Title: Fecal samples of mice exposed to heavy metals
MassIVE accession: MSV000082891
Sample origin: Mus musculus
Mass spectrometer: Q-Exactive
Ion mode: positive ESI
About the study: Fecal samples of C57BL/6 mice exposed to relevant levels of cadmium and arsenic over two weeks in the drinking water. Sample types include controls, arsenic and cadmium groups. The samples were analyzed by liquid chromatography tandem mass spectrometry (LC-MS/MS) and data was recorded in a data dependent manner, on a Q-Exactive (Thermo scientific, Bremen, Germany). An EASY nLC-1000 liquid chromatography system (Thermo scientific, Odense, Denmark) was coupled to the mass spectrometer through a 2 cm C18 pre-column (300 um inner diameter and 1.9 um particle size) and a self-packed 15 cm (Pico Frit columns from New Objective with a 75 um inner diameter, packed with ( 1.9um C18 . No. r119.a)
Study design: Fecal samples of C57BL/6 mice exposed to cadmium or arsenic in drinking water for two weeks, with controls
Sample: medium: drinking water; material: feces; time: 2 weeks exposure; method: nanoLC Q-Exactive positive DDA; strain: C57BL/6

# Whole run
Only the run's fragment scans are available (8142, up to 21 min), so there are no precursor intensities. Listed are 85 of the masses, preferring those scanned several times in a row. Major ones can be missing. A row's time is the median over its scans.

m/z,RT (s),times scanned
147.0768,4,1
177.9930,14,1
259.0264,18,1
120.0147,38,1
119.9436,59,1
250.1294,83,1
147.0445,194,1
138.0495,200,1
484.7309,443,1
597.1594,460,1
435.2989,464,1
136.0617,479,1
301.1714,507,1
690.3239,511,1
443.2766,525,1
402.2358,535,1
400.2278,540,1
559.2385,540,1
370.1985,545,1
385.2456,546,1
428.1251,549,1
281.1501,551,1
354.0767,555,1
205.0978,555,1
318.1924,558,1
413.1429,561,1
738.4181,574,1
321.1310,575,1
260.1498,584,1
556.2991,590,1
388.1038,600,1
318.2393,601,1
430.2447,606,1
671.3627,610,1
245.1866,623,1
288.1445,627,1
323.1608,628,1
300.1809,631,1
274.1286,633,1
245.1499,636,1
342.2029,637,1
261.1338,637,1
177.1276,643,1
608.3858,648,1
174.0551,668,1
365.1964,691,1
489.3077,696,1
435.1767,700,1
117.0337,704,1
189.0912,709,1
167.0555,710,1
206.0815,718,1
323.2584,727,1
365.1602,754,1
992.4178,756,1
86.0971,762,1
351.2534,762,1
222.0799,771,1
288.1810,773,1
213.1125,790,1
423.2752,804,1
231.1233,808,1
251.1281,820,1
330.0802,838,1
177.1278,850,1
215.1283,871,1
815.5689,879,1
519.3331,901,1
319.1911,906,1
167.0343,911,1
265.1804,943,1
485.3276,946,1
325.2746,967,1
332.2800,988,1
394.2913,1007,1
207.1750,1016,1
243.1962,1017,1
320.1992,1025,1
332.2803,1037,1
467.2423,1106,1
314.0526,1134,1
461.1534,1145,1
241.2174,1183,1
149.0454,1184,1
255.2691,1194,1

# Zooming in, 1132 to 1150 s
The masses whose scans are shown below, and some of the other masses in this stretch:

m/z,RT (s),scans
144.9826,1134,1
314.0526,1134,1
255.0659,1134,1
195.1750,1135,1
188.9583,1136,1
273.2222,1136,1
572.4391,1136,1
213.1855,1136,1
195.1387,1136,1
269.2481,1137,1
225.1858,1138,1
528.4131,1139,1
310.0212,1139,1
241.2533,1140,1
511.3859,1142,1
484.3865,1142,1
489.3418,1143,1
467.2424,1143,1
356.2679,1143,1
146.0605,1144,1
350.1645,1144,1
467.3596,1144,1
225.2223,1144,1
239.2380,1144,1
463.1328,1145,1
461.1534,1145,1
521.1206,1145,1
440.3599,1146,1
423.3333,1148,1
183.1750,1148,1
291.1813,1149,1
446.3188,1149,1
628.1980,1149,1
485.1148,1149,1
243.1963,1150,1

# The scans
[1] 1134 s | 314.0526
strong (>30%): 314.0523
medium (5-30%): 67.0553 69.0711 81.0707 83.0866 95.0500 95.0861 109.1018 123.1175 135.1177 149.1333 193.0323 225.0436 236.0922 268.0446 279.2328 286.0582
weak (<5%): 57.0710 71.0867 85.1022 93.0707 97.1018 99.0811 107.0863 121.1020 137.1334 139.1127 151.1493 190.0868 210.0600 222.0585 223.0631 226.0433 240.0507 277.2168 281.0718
Neutral losses: CO to 286.0582. By mass alone: 109.1018 C8H13+, 107.0863 C8H11+, 99.0811 C6H11O+, 97.1018 C7H13+, 95.0861 C7H11+, 95.0500 C6H7O+, 93.0707 C7H9+, 85.1022 C6H13+, 83.0866 C6H11+, 81.0707 C6H9+, 71.0867 C5H11+, 67.0553 C5H7+, 57.0710 C4H9+. Formula: undetermined. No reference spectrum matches.

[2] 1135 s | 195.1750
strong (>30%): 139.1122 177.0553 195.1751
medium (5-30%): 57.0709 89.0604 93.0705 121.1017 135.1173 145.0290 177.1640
Composition C13H23O+; not identified further.
Fragment ions: 57.0709 C4H9+; 93.0705 C7H9+; 121.1017 C9H13+ (C4H10O lost); 135.1173 C10H15+ (C3H8O lost); 139.1122 C9H15O+ (C4H8 lost); 177.1640 C13H21+ (H2O lost); 195.1751 C13H23O+ precursor

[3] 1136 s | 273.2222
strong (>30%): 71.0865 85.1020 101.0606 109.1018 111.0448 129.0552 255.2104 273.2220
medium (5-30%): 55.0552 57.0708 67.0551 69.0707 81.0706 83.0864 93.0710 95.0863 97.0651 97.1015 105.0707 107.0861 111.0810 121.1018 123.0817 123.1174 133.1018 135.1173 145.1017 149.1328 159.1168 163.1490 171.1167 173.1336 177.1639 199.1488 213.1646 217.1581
Composition C19H29O+; not identified further.
Fragment ions: 55.0552 C4H7+; 57.0708 C4H9+; 67.0551 C5H7+; 69.0707 C5H9+; 71.0865 C5H11+; 81.0706 C6H9+; 83.0864 C6H11+; 85.1020 C6H13+; 93.0710 C7H9+; 95.0863 C7H11+; 97.0651 C6H9O+; 97.1015 C7H13+; 105.0707 C8H9+; 107.0861 C8H11+; 109.1018 C8H13+; 111.0810 C7H11O+; 121.1018 C9H13+; 123.0817 C8H11O+; 123.1174 C9H15+; 133.1018 C10H13+; 135.1173 C10H15+; 145.1017 C11H13+; 149.1328 C11H17+; 159.1168 C12H15+; 163.1490 C12H19+; 173.1336 C13H17+; 177.1639 C13H21+ (C6H8O lost); 199.1488 C15H19+ (C4H10O lost); 213.1646 C16H21+ (C3H8O lost); 273.2220 C19H29O+ precursor

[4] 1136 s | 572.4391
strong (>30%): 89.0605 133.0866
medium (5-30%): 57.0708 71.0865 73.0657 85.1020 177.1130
Tentatively CCCCCCCCCCOCCOCCOCCOCCOCCOCCOCCOCCOCCO or a related isomer (C28H58O10, [M+NH4]+). Class: Organooxygen compounds.
Fragment ions: 57.0708 C4H9+; 71.0865 C5H11+; 73.0657 C4H9O+; 85.1020 C6H13+; 89.0605 C4H9O2+; 133.0866 C6H13O3+; 177.1130 C8H17O4+
Structure candidates for C28H58O10 [M+NH4]+, most likely first: CCCCCCCCCCOCCOCCOCCOCCOCCOCCOCCOCCOCCO: 0.33; CC(C)CCCCCCCOCCOCCOCCOCCOCCOCCOCCOCCOCCO: 0.04; other: 0.63

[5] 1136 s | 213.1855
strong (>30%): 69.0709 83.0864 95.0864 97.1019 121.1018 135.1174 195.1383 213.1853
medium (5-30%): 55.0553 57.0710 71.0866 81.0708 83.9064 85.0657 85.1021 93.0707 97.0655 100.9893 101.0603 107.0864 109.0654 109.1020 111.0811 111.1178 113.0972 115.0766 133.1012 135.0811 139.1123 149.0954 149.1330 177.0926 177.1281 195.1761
Ion C13H25O2+, likely [M+H]+ of C13H24O2; structure open.
Fragment ions: 55.0553 C4H7+; 57.0710 C4H9+; 69.0709 C5H9+; 71.0866 C5H11+; 81.0708 C6H9+; 83.0864 C6H11+; 85.0657 C5H9O+; 85.1021 C6H13+; 93.0707 C7H9+; 95.0864 C7H11+; 97.0655 C6H9O+; 97.1019 C7H13+; 101.0603 C5H9O2+; 107.0864 C8H11+; 109.0654 C7H9O+; 109.1020 C8H13+; 111.0811 C7H11O+; 111.1178 C8H15+; 113.0972 C7H13O+; 115.0766 C6H11O2+ (C7H14 lost); 133.1012 C10H13+; 135.1174 C10H15+; 139.1123 C9H15O+ (C4H10O lost); 149.1330 C11H17+; 195.1761 C13H23O+ (H2O lost); 213.1853 C13H25O2+ precursor

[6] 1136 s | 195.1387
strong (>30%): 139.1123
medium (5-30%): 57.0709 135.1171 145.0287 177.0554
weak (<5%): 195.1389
Ion C12H19O2+, likely [M+H]+ of C12H18O2; structure open.
Fragment ions: 57.0709 C4H9+; 135.1171 C10H15+ (C2H4O2 lost); 139.1123 C9H15O+ (C3H4O lost); 195.1389 C12H19O2+ precursor
Structure candidates for C12H18O2 [M+H]+, most likely first: C=C(C)C1CC=C(C)C(OC(C)=O)C1: 0.19; other: 0.81

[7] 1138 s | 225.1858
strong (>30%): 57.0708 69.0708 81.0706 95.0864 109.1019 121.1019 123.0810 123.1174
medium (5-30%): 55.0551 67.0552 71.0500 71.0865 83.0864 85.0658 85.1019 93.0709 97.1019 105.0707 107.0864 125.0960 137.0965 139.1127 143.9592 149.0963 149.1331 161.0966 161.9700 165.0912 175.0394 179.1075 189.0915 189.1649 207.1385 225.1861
Composition C14H25O2+; not identified further.
Fragment ions: 55.0551 C4H7+; 57.0708 C4H9+; 67.0552 C5H7+; 69.0708 C5H9+; 71.0500 C4H7O+; 71.0865 C5H11+; 81.0706 C6H9+; 83.0864 C6H11+; 85.0658 C5H9O+; 85.1019 C6H13+; 93.0709 C7H9+; 95.0864 C7H11+; 97.1019 C7H13+; 105.0707 C8H9+; 107.0864 C8H11+; 109.1019 C8H13+; 121.1019 C9H13+; 123.0810 C8H11O+; 123.1174 C9H15+; 125.0960 C8H13O+; 137.0965 C9H13O+ (C5H12O lost); 139.1127 C9H15O+ (C5H10O lost); 149.1331 C11H17+ (C3H8O2 lost); 189.1649 C14H21+ (2 H2O lost); 225.1861 C14H25O2+ precursor

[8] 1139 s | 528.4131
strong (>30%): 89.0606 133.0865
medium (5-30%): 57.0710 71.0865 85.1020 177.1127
Likely CCCCCCCCCCOCCOCCOCCOCCOCCOCCOCCOCCO or a close isomer (C26H54O9, [M+NH4]+). Class: Organooxygen compounds.
Fragment ions: 57.0710 C4H9+; 71.0865 C5H11+; 85.1020 C6H13+; 89.0606 C4H9O2+; 133.0865 C6H13O3+; 177.1127 C8H17O4+

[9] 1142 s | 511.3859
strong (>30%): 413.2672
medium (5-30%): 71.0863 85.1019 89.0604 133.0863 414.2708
Elutes with scan 8, and the two masses fit one molecule, C26H54O9, as [M+NH4]+ there and [M+H]+ here. That would make the ion C26H55O9+.

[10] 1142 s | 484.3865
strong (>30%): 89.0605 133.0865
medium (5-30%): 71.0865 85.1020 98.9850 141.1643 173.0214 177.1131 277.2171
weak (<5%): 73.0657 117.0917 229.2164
Tentatively CCCCCCCCCCOCCOCCOCCOCCOCCOCCOCCO or a related isomer (C24H50O8, [M+NH4]+).
Fragment ions: 71.0865 C5H11+; 73.0657 C4H9O+; 85.1020 C6H13+; 89.0605 C4H9O2+; 117.0917 C6H13O2+; 133.0865 C6H13O3+; 141.1643 C10H21+; 177.1131 C8H17O4+; 229.2164 C14H29O2+

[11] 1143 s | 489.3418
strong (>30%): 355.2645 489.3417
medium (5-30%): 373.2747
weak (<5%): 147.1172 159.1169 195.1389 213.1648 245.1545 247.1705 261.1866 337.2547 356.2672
Elutes with scan 10, and together they fit one molecule, C24H50O8, as [M+NH4]+ there and [M+Na]+ here. That would make the ion C24H50NaO8+.

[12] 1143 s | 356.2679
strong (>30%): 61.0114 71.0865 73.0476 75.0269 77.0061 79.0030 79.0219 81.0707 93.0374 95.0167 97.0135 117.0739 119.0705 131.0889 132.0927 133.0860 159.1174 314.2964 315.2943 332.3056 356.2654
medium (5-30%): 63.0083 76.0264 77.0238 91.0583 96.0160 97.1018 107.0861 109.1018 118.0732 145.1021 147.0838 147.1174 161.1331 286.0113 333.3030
By mass alone: 161.1331 C12H17+, 159.1174 C12H15+, 147.1174 C11H15+, 145.1021 C11H13+, 119.0705 C5H11O3+, 109.1018 C8H13+, 107.0861 C8H11+, 97.1018 C7H13+, 81.0707 C6H9+, 77.0238 C2H5O3+, 71.0865 C5H11+. Formula: undetermined. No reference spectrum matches.

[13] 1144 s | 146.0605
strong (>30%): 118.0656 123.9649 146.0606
Composition C9H8NO+; not identified further.
Fragment ions: 118.0656 C8H8N+ (CO lost); 146.0606 C9H8NO+ precursor

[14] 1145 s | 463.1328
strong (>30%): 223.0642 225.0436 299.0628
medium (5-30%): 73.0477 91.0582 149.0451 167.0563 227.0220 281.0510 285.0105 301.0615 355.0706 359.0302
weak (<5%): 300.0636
[M+H-2H2O]+ of C23H25F3N2O5S; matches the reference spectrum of CC1CN(c2ccc(OC(F)(F)F)cc2)CC(C)N1S(=O)(=O)c1cccc2c1CC(C(=O)O)C2.
Fragment ions: 91.0582 C4H11S+; 299.0628 C16H13NO3S+•; 355.0706 C19H10F3N2O2+; 359.0302 C17H9F2N2O3S+

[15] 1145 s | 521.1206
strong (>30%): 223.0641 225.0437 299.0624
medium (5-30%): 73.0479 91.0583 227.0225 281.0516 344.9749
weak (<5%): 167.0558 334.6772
Reads as siloxane background ion.

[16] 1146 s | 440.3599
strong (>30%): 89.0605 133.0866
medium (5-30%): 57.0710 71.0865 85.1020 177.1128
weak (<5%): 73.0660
Tentatively CCCCCCCCCCOCCOCCOCCOCCOCCOCCO or a related isomer (C22H46O7, [M+NH4]+). Class: Organooxygen compounds.
Fragment ions: 57.0710 C4H9+; 71.0865 C5H11+; 73.0660 C4H9O+; 85.1020 C6H13+; 89.0605 C4H9O2+; 133.0866 C6H13O3+; 177.1128 C8H17O4+

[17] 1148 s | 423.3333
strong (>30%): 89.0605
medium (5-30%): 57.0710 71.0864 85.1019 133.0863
Elutes with scan 16, and together they fit one molecule, C22H46O7, as [M+NH4]+ there and [M+H]+ here. Tentatively CCCCCCCCCCOCCOCCOCCOCCOCCOCCO or a related isomer (C22H46O7, [M+H]+).
Fragment ions: 57.0710 C4H9+; 71.0864 C5H11+; 85.1019 C6H13+; 89.0605 C4H9O2+; 133.0863 C6H13O3+

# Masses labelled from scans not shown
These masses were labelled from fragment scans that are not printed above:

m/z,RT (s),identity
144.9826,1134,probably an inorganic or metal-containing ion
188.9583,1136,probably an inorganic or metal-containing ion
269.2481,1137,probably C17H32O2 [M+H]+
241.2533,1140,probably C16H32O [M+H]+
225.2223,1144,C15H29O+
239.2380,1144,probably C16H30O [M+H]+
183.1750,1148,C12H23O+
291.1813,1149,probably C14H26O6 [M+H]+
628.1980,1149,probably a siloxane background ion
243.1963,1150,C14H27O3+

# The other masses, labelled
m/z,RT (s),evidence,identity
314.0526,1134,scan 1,not assigned
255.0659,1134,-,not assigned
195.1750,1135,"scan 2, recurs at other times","C13H23O+ (perhaps background, or a peak's tail)"
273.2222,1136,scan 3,C19H29O+
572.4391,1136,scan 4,"tentatively CCCCCCCCCCOCCOCCOCCOCCOCCOCCOCCOCCOCCO or an isomer, C28H58O10 [M+NH4]+, usually a lab contaminant"
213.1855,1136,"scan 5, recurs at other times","probably C13H24O2 [M+H]+ (perhaps background, or a peak's tail)"
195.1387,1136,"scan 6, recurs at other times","probably C12H18O2 [M+H]+ (perhaps background, or a peak's tail)"
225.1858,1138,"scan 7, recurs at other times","C14H25O2+ (perhaps background, or a peak's tail)"
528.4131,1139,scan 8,"likely CCCCCCCCCCOCCOCCOCCOCCOCCOCCOCCOCCO or an isomer, C26H54O9 [M+NH4]+, usually a lab contaminant"
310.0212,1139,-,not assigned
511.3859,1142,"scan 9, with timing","probably [M+H]+ of the molecule that gives 528.4131 (likely CCCCCCCCCCOCCOCCOCCOCCOCCOCCOCCOCCO or an isomer), usually a lab contaminant"
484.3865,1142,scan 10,"tentatively CCCCCCCCCCOCCOCCOCCOCCOCCOCCOCCO or an isomer, C24H50O8 [M+NH4]+, usually a lab contaminant"
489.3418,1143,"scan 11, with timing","probably [M+Na]+ of the molecule that gives 484.3865 (tentatively CCCCCCCCCCOCCOCCOCCOCCOCCOCCOCCO or an isomer), usually a lab contaminant"
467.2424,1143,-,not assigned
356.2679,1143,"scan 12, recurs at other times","not assigned (perhaps background, or a peak's tail)"
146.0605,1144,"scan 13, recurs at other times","C9H8NO+ (perhaps background, or a peak's tail)"
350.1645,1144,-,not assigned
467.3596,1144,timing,"probably [M+H]+ of the molecule that gives 484.3865 (tentatively CCCCCCCCCCOCCOCCOCCOCCOCCOCCOCCO or an isomer), usually a lab contaminant"
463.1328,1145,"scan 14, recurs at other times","putatively CC1CN(c2ccc(OC(F)(F)F)cc2)CC(C)N1S(=O)(=O)c1cccc2c1CC(C(=O)O)C2, C23H25F3N2O5S [M+H-2H2O]+ (perhaps background, or a peak's tail)"
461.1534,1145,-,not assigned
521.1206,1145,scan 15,probably a siloxane background ion
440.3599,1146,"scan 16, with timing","probably [M+NH4]+ of the molecule that gives 423.3333 (tentatively CCCCCCCCCCOCCOCCOCCOCCOCCOCCO or an isomer), usually a lab contaminant"
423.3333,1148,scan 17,"tentatively CCCCCCCCCCOCCOCCOCCOCCOCCOCCO or an isomer, C22H46O7 [M+H]+, usually a lab contaminant"
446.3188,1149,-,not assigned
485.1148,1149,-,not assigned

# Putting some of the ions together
- At 1139 s, 2 masses probably come from one molecule, likely CCCCCCCCCCOCCOCCOCCOCCOCCOCCOCCOCCO or an isomer (C26H54O9), usually a lab contaminant: 528.4131 [M+NH4]+ and 511.3859 [M+H]+.
- At 1142 s, 3 masses probably come from one molecule, tentatively CCCCCCCCCCOCCOCCOCCOCCOCCOCCOCCO or an isomer (C24H50O8), usually a lab contaminant: 484.3865 [M+NH4]+, 467.3596 [M+H]+ and 489.3418 [M+Na]+.
- At 1148 s, 2 masses probably come from one molecule, tentatively CCCCCCCCCCOCCOCCOCCOCCOCCOCCO or an isomer (C22H46O7), usually a lab contaminant: 423.3333 [M+H]+ and 440.3599 [M+NH4]+.